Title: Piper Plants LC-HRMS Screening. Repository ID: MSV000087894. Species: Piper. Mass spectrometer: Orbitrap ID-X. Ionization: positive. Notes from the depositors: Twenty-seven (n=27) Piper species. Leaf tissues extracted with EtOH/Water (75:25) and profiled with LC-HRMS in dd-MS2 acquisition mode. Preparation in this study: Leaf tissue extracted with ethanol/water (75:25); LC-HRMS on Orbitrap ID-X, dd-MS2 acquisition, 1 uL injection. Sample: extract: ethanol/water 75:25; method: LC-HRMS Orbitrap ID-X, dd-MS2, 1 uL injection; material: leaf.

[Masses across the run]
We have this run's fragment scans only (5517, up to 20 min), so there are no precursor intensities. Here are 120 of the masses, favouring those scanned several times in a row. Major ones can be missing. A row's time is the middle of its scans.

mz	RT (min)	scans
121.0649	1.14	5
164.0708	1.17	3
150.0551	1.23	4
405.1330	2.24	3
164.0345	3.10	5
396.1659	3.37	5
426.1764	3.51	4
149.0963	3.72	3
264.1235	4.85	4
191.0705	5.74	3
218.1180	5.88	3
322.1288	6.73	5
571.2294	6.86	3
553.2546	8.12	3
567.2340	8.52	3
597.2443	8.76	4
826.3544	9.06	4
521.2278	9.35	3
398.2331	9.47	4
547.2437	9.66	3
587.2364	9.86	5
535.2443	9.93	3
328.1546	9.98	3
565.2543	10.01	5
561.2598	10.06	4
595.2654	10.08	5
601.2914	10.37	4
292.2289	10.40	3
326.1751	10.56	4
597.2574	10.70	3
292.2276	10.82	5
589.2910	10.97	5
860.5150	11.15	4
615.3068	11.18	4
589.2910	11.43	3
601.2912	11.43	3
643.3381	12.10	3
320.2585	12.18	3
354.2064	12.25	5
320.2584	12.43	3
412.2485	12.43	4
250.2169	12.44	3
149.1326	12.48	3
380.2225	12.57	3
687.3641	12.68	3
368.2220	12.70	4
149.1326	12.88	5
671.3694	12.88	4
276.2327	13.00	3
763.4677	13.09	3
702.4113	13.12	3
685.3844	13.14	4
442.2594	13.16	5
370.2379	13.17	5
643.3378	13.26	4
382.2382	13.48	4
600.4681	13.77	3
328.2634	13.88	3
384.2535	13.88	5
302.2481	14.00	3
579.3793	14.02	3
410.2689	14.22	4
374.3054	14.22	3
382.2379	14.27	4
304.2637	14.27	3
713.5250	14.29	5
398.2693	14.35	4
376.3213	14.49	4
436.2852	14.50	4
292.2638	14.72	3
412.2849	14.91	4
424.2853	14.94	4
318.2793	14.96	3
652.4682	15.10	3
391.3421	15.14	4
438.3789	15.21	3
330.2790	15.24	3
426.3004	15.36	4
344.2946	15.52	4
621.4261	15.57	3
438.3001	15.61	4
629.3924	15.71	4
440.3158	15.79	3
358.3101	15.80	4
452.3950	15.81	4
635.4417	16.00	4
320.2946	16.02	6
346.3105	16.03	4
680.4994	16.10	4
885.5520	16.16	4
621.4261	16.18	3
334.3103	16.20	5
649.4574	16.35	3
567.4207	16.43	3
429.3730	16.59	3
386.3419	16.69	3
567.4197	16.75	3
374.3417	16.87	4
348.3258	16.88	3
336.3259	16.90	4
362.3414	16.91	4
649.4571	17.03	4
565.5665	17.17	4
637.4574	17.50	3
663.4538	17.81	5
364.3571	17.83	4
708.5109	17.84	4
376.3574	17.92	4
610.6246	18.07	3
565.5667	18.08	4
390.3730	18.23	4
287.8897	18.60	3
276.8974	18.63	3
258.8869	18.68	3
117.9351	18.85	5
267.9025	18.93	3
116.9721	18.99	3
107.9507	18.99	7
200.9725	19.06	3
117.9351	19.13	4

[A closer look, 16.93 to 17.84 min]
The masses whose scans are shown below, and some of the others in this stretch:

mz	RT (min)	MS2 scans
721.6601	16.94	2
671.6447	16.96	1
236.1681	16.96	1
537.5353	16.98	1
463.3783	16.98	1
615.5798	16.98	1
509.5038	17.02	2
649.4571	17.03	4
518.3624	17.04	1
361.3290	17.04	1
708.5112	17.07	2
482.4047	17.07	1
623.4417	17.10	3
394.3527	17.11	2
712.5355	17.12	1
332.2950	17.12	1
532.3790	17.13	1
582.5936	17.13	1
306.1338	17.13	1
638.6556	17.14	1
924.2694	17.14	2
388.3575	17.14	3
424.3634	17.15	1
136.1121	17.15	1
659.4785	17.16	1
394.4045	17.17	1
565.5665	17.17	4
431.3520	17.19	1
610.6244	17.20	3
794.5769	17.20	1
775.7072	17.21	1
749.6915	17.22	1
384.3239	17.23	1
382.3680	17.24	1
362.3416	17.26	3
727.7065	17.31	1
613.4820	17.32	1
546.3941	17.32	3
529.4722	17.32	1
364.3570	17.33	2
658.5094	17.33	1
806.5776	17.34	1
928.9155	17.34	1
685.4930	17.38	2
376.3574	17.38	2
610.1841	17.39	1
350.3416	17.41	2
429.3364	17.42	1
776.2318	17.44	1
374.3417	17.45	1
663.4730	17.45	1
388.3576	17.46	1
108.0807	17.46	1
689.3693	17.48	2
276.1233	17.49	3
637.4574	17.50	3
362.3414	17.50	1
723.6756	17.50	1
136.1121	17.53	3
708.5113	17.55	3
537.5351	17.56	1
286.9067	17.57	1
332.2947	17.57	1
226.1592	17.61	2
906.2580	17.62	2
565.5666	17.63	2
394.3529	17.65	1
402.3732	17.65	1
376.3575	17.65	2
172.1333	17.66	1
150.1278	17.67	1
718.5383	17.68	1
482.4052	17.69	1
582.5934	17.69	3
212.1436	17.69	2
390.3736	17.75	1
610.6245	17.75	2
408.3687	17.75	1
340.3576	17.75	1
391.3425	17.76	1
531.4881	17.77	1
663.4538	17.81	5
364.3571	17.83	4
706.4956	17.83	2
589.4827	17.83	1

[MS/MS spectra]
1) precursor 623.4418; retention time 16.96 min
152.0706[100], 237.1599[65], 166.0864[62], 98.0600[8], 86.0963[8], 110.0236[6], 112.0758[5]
Low-mass fragments fit 166.0864 C9H12NO2+, 152.0706 C8H10NO2+, 112.0758 C6H10NO+, 110.0236 C5H4NO2+, 98.0600 C5H8NO+, 86.0963 C5H12N+. Ranked ion formulas (unconfirmed): C38H59N2O5+, score 0.47.

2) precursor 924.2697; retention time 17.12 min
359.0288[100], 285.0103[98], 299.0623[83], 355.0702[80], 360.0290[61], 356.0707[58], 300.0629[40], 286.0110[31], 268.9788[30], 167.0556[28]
Reads as siloxane background ion.

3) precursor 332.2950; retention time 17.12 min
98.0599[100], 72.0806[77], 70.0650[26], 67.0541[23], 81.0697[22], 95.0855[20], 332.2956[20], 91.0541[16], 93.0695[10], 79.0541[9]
C22H38NO+; most likely C22H37NO as [M+H]+. No structure assigned.
Annotated peaks:
- 67.0541 C5H7+
- 70.0650 C4H8N+
- 72.0806 C4H10N+
- 79.0541 C6H7+
- 81.0697 C6H9+
- 91.0541 C7H7+
- 93.0695 C7H9+
- 95.0855 C7H11+
- 98.0599 C5H8NO+
- 332.2956 C22H38NO+ (precursor)

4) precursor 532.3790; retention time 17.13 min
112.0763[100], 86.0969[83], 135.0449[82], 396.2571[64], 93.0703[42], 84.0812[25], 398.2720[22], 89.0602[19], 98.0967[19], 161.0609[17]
Low-mass fragments fit 98.0967 C6H12N+, 93.0703 C7H9+, 89.0602 C4H9O2+, 86.0969 C5H12N+, 84.0812 C5H10N+.

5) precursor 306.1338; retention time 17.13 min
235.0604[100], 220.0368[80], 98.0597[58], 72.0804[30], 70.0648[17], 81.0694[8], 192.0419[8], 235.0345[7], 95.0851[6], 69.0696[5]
[M+H]+ of C16H19NO5; a weak lead is COc1c(C=CC(=O)N2CCCC2)cc2c(c1OC)OCO2 or something close to it.
Annotated peaks:
- 69.0696 C5H9+
- 70.0648 C4H8N+
- 72.0804 C4H10N+
- 81.0694 C6H9+
- 95.0851 C7H11+
- 98.0597 C5H8NO+
- 220.0368 C11H8O5+•
- 235.0604 C12H11O5+
Chance of each structure for C16H19NO5 [M+H]+:
- 0.28 COc1c(C=CC(=O)N2CCCC2)cc2c(c1OC)OCO2
- 0.28 COc1cc(C=CC(=O)N2CCCC2)c(OC)c2c1OCO2
- 0.44 not listed

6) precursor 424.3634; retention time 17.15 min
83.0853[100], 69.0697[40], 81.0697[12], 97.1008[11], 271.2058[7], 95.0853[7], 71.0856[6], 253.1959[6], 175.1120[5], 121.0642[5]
Best ion formula, uncertain: C22H50NO6+. The call may need more than this one scan.
Annotated peaks:
- 69.0697 C5H9+
- 71.0856 C5H11+
- 81.0697 C6H9+
- 83.0853 C6H11+
- 95.0853 C7H11+
- 97.1008 C7H13+
- 121.0642 C8H9O+
- 175.1120 C12H15O+
Chance of each structure for C22H46O6 [M+NH4]+:
- 0.30 Laureth-5, CCCCCCCCCCCCOCCOCCOCCOCCOCCO
- 0.70 not listed

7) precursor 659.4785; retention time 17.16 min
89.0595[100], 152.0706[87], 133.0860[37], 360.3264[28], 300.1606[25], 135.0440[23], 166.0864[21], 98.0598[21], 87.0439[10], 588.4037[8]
Low-mass fragments fit 166.0864 C9H12NO2+, 152.0706 C8H10NO2+, 133.0860 C6H13O3+, 98.0598 C5H8NO+, 89.0595 C4H9O2+, 87.0439 C4H7O2+.

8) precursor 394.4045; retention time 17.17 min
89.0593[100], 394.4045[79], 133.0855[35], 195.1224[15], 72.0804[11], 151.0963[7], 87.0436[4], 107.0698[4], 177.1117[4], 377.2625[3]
Low-mass fragments fit 151.0963 C6H15O4+, 133.0855 C6H13O3+, 89.0593 C4H9O2+, 72.0804 C4H10N+.

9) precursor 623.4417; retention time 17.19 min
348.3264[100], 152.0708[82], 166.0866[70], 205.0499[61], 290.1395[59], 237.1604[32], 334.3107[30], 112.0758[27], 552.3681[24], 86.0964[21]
Low-mass fragments fit 166.0866 C9H12NO2+, 152.0708 C8H10NO2+, 112.0758 C6H10NO+, 86.0964 C5H12N+. Ranked ion formulas (unconfirmed): C38H59N2O5+, score 0.29.

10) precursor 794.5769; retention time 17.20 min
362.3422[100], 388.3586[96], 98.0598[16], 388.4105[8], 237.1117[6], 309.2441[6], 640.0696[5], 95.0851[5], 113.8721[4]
Low-mass fragments fit 98.0598 C5H8NO+, 95.0851 C7H11+.

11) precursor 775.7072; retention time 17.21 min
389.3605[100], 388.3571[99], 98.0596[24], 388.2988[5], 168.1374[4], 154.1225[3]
Best ion formula, uncertain: C52H91N2O2+. Another ion of the same compound would help confirm this.
Annotated peaks:
- 98.0596 C5H8NO+
- 168.1374 C10H18NO+
- 388.2988 C28H38N+
- 388.3571 C26H46NO+

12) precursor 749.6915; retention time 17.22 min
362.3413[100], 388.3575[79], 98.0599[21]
Tentatively the lipid FA 20:2 amide of isobutylamine (C24H45NO, [2M+Na]+). Another ion of the same compound would help confirm this.
Annotated peaks:
- 98.0599 C5H8NO+
- 362.3413 C24H44NO+
- 388.3575 C26H46NO+

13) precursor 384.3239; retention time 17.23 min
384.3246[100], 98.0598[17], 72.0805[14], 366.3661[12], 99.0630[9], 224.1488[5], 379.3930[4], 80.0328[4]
The ion is C24H43NNaO+. Another ion of the same compound would help confirm this.

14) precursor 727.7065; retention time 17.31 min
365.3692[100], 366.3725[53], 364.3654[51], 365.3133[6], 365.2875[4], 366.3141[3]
Best ion formula, uncertain: C48H91N2O2+. Another ion of the same compound would help confirm this. Some main peaks are unassigned, so the spectrum may be mixed.

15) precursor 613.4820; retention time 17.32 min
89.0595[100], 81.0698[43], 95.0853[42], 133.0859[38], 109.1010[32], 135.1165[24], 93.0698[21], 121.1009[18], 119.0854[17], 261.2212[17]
C39H65O5+; most likely C39H64O5 as [M+H]+. No structure assigned. Likely class: Glycerolipids.
Annotated peaks:
- 81.0698 C6H9+
- 93.0698 C7H9+
- 95.0853 C7H11+
- 109.1010 C8H13+
- 119.0854 C9H11+
- 121.1009 C9H13+
- 135.1165 C10H15+
- 261.2212 C18H29O+

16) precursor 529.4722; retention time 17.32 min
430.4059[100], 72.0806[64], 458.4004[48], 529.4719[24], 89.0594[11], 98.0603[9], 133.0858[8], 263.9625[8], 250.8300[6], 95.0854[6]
Best ion formula, uncertain: C34H61N2O2+.
Annotated peaks:
- 72.0806 C4H10N+
- 95.0854 C7H11+
- 98.0603 C5H8NO+
- 458.4004 C30H52NO2+
- 529.4719 C34H61N2O2+ (precursor)
Chance of each structure for C34H60N2O2 [M+H]+:
- 0.10 O=C(C=CCCCCCCCCCCCCCCCCCCCCC=CC(=O)N1CCCC1)N1CCCC1 (in silico)
- 0.90 not listed

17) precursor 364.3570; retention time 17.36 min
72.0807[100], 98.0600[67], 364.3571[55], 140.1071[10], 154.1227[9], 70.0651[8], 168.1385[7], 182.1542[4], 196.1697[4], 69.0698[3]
Tentatively the lipid FA 20:1 amide of pyrrolidine (C24H45NO, [M+H]+).
Annotated peaks:
- 70.0651 C4H8N+
- 72.0807 C4H10N+
- 98.0600 C5H8NO+
- 140.1071 C8H14NO+
- 154.1227 C9H16NO+
- 168.1385 C10H18NO+
- 182.1542 C11H20NO+
- 364.3571 C24H46NO+ (precursor)

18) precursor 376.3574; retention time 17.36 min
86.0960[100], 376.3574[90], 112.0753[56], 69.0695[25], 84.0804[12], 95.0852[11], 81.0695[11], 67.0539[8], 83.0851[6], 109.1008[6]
Tentatively the lipid FA 20:2 amide of piperidine (C25H45NO, [M+H]+).
Annotated peaks:
- 67.0539 C5H7+
- 69.0695 C5H9+
- 81.0695 C6H9+
- 83.0851 C6H11+
- 84.0804 C5H10N+
- 86.0960 C5H12N+
- 95.0852 C7H11+
- 109.1008 C8H13+
- 112.0753 C6H10NO+
- 376.3574 C25H46NO+ (precursor)

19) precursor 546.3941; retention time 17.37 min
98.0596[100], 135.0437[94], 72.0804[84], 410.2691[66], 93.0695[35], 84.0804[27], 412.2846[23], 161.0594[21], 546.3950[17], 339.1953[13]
Ranked ion formulas (unconfirmed): C36H52NO3+, score 0.75. Assuming C36H52NO3+: peaks explained: 412.2846 C26H38NO3+, 410.2691 C26H36NO3+, 339.1953 C22H27O3+, 161.0594 C10H9O2+, 135.0437 C8H7O2+, 98.0596 C5H8NO+, 93.0695 C7H9+, 84.0804 C5H10N+, 72.0804 C4H10N+.

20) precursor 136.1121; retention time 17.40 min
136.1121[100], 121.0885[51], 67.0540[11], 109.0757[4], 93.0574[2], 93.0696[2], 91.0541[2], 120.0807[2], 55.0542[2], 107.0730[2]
The ion is C9H14N+.
Annotated peaks:
- 67.0540 C5H7+
- 91.0541 C7H7+
- 93.0696 C7H9+
- 120.0807 C8H10N+
- 121.0885 C8H11N+•
- 136.1121 C9H14N+ (precursor)

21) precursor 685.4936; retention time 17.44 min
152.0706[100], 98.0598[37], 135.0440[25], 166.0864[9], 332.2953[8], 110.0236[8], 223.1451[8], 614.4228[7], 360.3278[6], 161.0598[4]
Low-mass fragments fit 166.0864 C9H12NO2+, 152.0706 C8H10NO2+, 110.0236 C5H4NO2+, 98.0598 C5H8NO+.

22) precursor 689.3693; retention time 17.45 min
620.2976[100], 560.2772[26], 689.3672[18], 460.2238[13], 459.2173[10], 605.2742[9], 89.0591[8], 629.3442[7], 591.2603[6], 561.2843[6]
Best ion formula, uncertain: C42H49N4O5+.
Annotated peaks:
- 460.2238 C27H30N3O4+
- 561.2843 C35H37N4O3+
- 591.2603 C35H35N4O5+
- 605.2742 C36H37N4O5+
- 620.2976 C37H40N4O5+•
- 689.3672 C42H49N4O5+ (precursor)

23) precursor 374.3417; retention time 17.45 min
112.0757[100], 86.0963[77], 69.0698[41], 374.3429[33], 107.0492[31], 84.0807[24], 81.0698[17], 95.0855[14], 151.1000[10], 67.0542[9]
C25H44NO+; most likely C25H43NO as [M+H]+. No structure assigned.
Annotated peaks:
- 67.0542 C5H7+
- 69.0698 C5H9+
- 81.0698 C6H9+
- 84.0807 C5H10N+
- 86.0963 C5H12N+
- 95.0855 C7H11+
- 107.0492 C7H7O+
- 112.0757 C6H10NO+
- 374.3429 C25H44NO+ (precursor)

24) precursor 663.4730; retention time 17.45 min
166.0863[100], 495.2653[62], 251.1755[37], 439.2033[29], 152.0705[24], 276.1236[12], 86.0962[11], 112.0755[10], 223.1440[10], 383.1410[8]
Low-mass fragments fit 152.0705 C8H10NO2+, 112.0755 C6H10NO+, 86.0962 C5H12N+.

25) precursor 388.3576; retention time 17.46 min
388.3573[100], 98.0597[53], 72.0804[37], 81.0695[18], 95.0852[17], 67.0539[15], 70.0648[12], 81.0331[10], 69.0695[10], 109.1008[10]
The ion is C26H46NO+. Likely class: Pyrrolidines.
Annotated peaks:
- 67.0539 C5H7+
- 69.0695 C5H9+
- 70.0648 C4H8N+
- 72.0804 C4H10N+
- 81.0331 C5H5O+
- 81.0695 C6H9+
- 95.0852 C7H11+
- 98.0597 C5H8NO+
- 109.1008 C8H13+
- 388.3573 C26H46NO+ (precursor)

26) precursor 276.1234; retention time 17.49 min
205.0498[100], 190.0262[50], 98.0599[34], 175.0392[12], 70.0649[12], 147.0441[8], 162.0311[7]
The ion is C15H18NO4+.
Annotated peaks:
- 70.0649 C4H8N+
- 98.0599 C5H8NO+
- 147.0441 C9H7O2+
- 175.0392 C10H7O3+
- 190.0262 C10H6O4+•
- 205.0498 C11H9O4+

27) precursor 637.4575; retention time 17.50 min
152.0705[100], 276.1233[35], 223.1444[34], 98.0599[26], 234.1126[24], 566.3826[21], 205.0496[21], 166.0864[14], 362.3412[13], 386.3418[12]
Best ion formula, uncertain: C39H61N2O5+.
Annotated peaks:
- 98.0599 C5H8NO+
- 152.0705 C8H10NO2+
- 166.0864 C9H12NO2+
- 205.0496 C11H9O4+
- 223.1444 C12H19N2O2+
- 234.1126 C13H16NO3+
- 276.1233 C15H18NO4+
- 362.3412 C24H44NO+
- 386.3418 C26H44NO+
- 566.3826 C35H52NO5+

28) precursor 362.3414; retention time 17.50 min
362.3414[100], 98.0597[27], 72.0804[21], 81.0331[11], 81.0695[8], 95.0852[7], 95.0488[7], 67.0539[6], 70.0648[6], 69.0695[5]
Tentatively the lipid FA 20:2 amide of pyrrolidine (C24H43NO, [M+H]+).
Annotated peaks:
- 67.0539 C5H7+
- 69.0695 C5H9+
- 70.0648 C4H8N+
- 72.0804 C4H10N+
- 81.0331 C5H5O+
- 81.0695 C6H9+
- 95.0488 C6H7O+
- 95.0852 C7H11+
- 98.0597 C5H8NO+
- 362.3414 C24H44NO+ (precursor)

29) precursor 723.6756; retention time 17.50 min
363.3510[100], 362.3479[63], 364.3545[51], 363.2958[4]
Appears at about the same time as scan 28, and the two masses fit one molecule, C24H43NO, as [M+H]+ there and [2M+H]+ here. That would make the ion C48H87N2O2+.

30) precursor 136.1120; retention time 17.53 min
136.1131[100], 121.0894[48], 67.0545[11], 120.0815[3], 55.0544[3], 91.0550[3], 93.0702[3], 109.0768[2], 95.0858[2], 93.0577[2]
The ion is C9H14N+.
Annotated peaks:
- 55.0544 C4H7+
- 67.0545 C5H7+
- 91.0550 C7H7+
- 93.0702 C7H9+
- 120.0815 C8H10N+
- 121.0894 C8H11N+•
- 136.1131 C9H14N+ (precursor)

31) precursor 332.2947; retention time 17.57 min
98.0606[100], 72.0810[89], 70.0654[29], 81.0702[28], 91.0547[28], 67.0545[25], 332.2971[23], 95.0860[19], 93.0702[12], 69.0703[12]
C22H38NO+; most likely C22H37NO as [M+H]+. No structure assigned.
Annotated peaks:
- 67.0545 C5H7+
- 69.0703 C5H9+
- 70.0654 C4H8N+
- 72.0810 C4H10N+
- 81.0702 C6H9+
- 91.0547 C7H7+
- 93.0702 C7H9+
- 95.0860 C7H11+
- 98.0606 C5H8NO+
- 332.2971 C22H38NO+ (precursor)

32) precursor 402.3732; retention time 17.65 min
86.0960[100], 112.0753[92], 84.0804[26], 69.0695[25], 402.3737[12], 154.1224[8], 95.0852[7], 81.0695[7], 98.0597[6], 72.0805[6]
Tentatively the lipid FA 22:3 amide of piperidine (C27H47NO, [M+H]+).
Annotated peaks:
- 69.0695 C5H9+
- 72.0805 C4H10N+
- 81.0695 C6H9+
- 84.0804 C5H10N+
- 86.0960 C5H12N+
- 95.0852 C7H11+
- 98.0597 C5H8NO+
- 112.0753 C6H10NO+
- 154.1224 C9H16NO+
- 402.3737 C27H48NO+ (precursor)

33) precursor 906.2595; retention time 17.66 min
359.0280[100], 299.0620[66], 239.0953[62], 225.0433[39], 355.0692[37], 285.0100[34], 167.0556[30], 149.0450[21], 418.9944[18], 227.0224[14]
Reads as siloxane background ion.

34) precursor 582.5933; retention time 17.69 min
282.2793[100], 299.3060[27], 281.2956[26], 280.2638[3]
Best ion formula, uncertain: C36H76N3O2+.
Annotated peaks:
- 281.2956 C18H37N2+
- 282.2793 C18H36NO+
- 299.3060 C18H39N2O+
Chance of each structure for C36H72N2O2 [M+NH4]+:
- 0.43 N-[2-(hexadecanoylamino)ethyl]octadecanamide, CCCCCCCCCCCCCCCCCC(=O)NCCNC(=O)CCCCCCCCCCCCCCC
- 0.57 not listed

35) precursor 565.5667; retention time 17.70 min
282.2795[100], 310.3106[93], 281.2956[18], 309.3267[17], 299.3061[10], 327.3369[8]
[M+H]+ of C36H72N2O2; probably N-[2-(hexadecanoylamino)ethyl]octadecanamide, CCCCCCCCCCCCCCCCCC(=O)NCCNC(=O)CCCCCCCCCCCCCCC or a near isomer. Likely class: Fatty Acyls.
Annotated peaks:
- 281.2956 C18H37N2+
- 282.2795 C18H36NO+
- 299.3061 C18H39N2O+
- 309.3267 C20H41N2+
- 310.3106 C20H40NO+
- 327.3369 C20H43N2O+

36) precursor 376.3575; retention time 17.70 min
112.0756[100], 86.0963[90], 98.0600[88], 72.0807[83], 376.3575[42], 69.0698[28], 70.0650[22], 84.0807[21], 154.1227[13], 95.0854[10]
C25H46NO+; most likely C25H45NO as [M+H]+. No structure assigned.
Annotated peaks:
- 69.0698 C5H9+
- 70.0650 C4H8N+
- 72.0807 C4H10N+
- 84.0807 C5H10N+
- 86.0963 C5H12N+
- 95.0854 C7H11+
- 98.0600 C5H8NO+
- 112.0756 C6H10NO+
- 154.1227 C9H16NO+
- 376.3575 C25H46NO+ (precursor)

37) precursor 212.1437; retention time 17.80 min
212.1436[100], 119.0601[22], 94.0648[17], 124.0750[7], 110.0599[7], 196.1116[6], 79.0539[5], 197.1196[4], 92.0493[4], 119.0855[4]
Best ion formula, uncertain: C15H18N+.
Annotated peaks:
- 79.0539 C6H7+
- 92.0493 C6H6N+
- 94.0648 C6H8N+
- 119.0855 C9H11+
- 196.1116 C14H14N+
- 197.1196 C14H15N+•
- 212.1436 C15H18N+ (precursor)

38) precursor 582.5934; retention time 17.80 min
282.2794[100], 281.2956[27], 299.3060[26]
Comes out with scan 35, and together they fit one molecule, C36H72N2O2, as [M+H]+ there and [M+NH4]+ here. That would make the ion C36H76N3O2+.
Annotated peaks:
- 281.2956 C18H37N2+
- 282.2794 C18H36NO+
- 299.3060 C18H39N2O+
Chance of each structure for C36H72N2O2 [M+NH4]+:
- 0.43 N-[2-(hexadecanoylamino)ethyl]octadecanamide, CCCCCCCCCCCCCCCCCC(=O)NCCNC(=O)CCCCCCCCCCCCCCC
- 0.57 not listed

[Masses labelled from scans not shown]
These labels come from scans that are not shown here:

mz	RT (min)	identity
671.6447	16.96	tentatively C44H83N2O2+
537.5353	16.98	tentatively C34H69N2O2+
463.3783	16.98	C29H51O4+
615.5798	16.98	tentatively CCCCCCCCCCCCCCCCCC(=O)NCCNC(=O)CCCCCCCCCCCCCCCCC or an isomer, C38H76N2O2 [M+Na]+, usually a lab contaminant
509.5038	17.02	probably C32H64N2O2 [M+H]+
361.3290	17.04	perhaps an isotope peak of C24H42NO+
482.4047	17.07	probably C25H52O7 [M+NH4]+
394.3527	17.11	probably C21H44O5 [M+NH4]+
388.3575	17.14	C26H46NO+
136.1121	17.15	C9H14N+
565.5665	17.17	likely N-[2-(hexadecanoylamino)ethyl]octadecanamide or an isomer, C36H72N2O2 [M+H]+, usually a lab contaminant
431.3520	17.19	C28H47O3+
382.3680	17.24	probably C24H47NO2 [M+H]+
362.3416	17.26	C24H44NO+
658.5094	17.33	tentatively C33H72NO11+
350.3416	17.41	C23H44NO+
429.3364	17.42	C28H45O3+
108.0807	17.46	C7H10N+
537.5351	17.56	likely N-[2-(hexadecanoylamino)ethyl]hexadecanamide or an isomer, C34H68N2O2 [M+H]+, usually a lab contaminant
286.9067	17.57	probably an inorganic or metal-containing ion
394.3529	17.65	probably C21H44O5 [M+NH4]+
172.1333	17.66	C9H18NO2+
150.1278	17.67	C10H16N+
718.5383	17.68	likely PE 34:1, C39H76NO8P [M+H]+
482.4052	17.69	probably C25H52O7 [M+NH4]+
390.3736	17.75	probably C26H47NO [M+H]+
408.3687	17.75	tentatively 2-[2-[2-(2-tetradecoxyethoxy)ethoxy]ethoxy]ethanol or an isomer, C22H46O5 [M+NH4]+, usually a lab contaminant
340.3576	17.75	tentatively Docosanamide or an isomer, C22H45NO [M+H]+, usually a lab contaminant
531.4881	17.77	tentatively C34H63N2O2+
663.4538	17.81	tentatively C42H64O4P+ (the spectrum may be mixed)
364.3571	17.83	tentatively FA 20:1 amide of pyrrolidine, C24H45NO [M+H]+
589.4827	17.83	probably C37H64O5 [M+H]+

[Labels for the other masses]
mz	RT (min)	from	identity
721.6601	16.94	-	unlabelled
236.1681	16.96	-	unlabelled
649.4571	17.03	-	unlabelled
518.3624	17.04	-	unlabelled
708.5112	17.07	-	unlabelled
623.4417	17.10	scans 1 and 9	unlabelled
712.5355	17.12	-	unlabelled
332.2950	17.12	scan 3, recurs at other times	probably C22H37NO [M+H]+ (perhaps background, or a peak's tail)
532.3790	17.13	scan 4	unlabelled
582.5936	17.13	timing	probably [M+NH4]+ of the molecule that gives 565.5665 (likely N-[2-(hexadecanoylamino)ethyl]octadecanamide or an isomer), usually a lab contaminant
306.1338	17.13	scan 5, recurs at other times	tentatively COc1c(C=CC(=O)N2CCCC2)cc2c(c1OC)OCO2 or an isomer, C16H19NO5 [M+H]+ (perhaps background, or a peak's tail)
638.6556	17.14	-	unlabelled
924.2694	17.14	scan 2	probably a siloxane background ion
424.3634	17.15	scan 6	tentatively C22H50NO6+
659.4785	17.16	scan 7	unlabelled
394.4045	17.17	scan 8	unlabelled
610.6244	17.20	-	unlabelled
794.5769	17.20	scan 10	unlabelled
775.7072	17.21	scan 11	tentatively C52H91N2O2+
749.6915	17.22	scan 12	tentatively FA 20:2 amide of isobutylamine, C24H45NO [2M+Na]+
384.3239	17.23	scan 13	probably C24H43NNaO+
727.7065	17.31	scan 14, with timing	probably [2M+H]+ of the molecule that gives 364.3570 (tentatively FA 20:1 amide of pyrrolidine)
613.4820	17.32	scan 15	probably C39H64O5 [M+H]+
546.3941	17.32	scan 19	unlabelled
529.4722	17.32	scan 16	tentatively C34H61N2O2+
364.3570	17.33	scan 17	tentatively FA 20:1 amide of pyrrolidine, C24H45NO [M+H]+
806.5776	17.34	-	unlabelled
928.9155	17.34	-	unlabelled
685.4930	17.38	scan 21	unlabelled
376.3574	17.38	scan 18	tentatively FA 20:2 amide of piperidine, C25H45NO [M+H]+
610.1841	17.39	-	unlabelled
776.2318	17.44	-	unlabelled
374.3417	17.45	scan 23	probably C25H43NO [M+H]+
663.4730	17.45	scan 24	unlabelled
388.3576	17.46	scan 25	C26H46NO+
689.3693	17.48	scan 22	tentatively C42H49N4O5+
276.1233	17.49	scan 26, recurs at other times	C15H18NO4+ (perhaps background, or a peak's tail)
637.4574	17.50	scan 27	tentatively C39H61N2O5+
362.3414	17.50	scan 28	tentatively FA 20:2 amide of pyrrolidine, C24H43NO [M+H]+
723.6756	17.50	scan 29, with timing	probably [2M+H]+ of the molecule that gives 362.3414 (tentatively FA 20:2 amide of pyrrolidine)
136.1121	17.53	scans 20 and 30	C9H14N+
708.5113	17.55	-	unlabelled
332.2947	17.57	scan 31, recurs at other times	probably C22H37NO [M+H]+ (perhaps background, or a peak's tail)
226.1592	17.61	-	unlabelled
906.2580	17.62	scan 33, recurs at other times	probably a siloxane background ion (perhaps background, or a peak's tail)
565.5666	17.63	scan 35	likely N-[2-(hexadecanoylamino)ethyl]octadecanamide or an isomer, C36H72N2O2 [M+H]+, usually a lab contaminant
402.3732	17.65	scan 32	tentatively FA 22:3 amide of piperidine, C27H47NO [M+H]+
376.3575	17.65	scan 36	probably C25H45NO [M+H]+
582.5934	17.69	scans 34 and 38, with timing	probably [M+NH4]+ of the molecule that gives 565.5666 (likely N-[2-(hexadecanoylamino)ethyl]octadecanamide or an isomer), usually a lab contaminant
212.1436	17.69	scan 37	tentatively C15H18N+
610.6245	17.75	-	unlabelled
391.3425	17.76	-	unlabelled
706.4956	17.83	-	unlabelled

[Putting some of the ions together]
- At 17.17 min, 2 masses probably come from one molecule, likely N-[2-(hexadecanoylamino)ethyl]octadecanamide or an isomer (C36H72N2O2), usually a lab contaminant: 565.5665 [M+H]+ and 582.5936 [M+NH4]+.
- At 17.33 min, 2 masses probably come from one molecule, tentatively FA 20:1 amide of pyrrolidine (C24H45NO): 364.3570 [M+H]+ and 727.7065 [2M+H]+.
- At 17.50 min, 2 masses probably come from one molecule, tentatively FA 20:2 amide of pyrrolidine (C24H43NO): 362.3414 [M+H]+ and 723.6756 [2M+H]+.
- At 17.63 min, 2 masses probably come from one molecule, likely N-[2-(hexadecanoylamino)ethyl]octadecanamide or an isomer (C36H72N2O2), usually a lab contaminant: 565.5666 [M+H]+ and 582.5934 [M+NH4]+.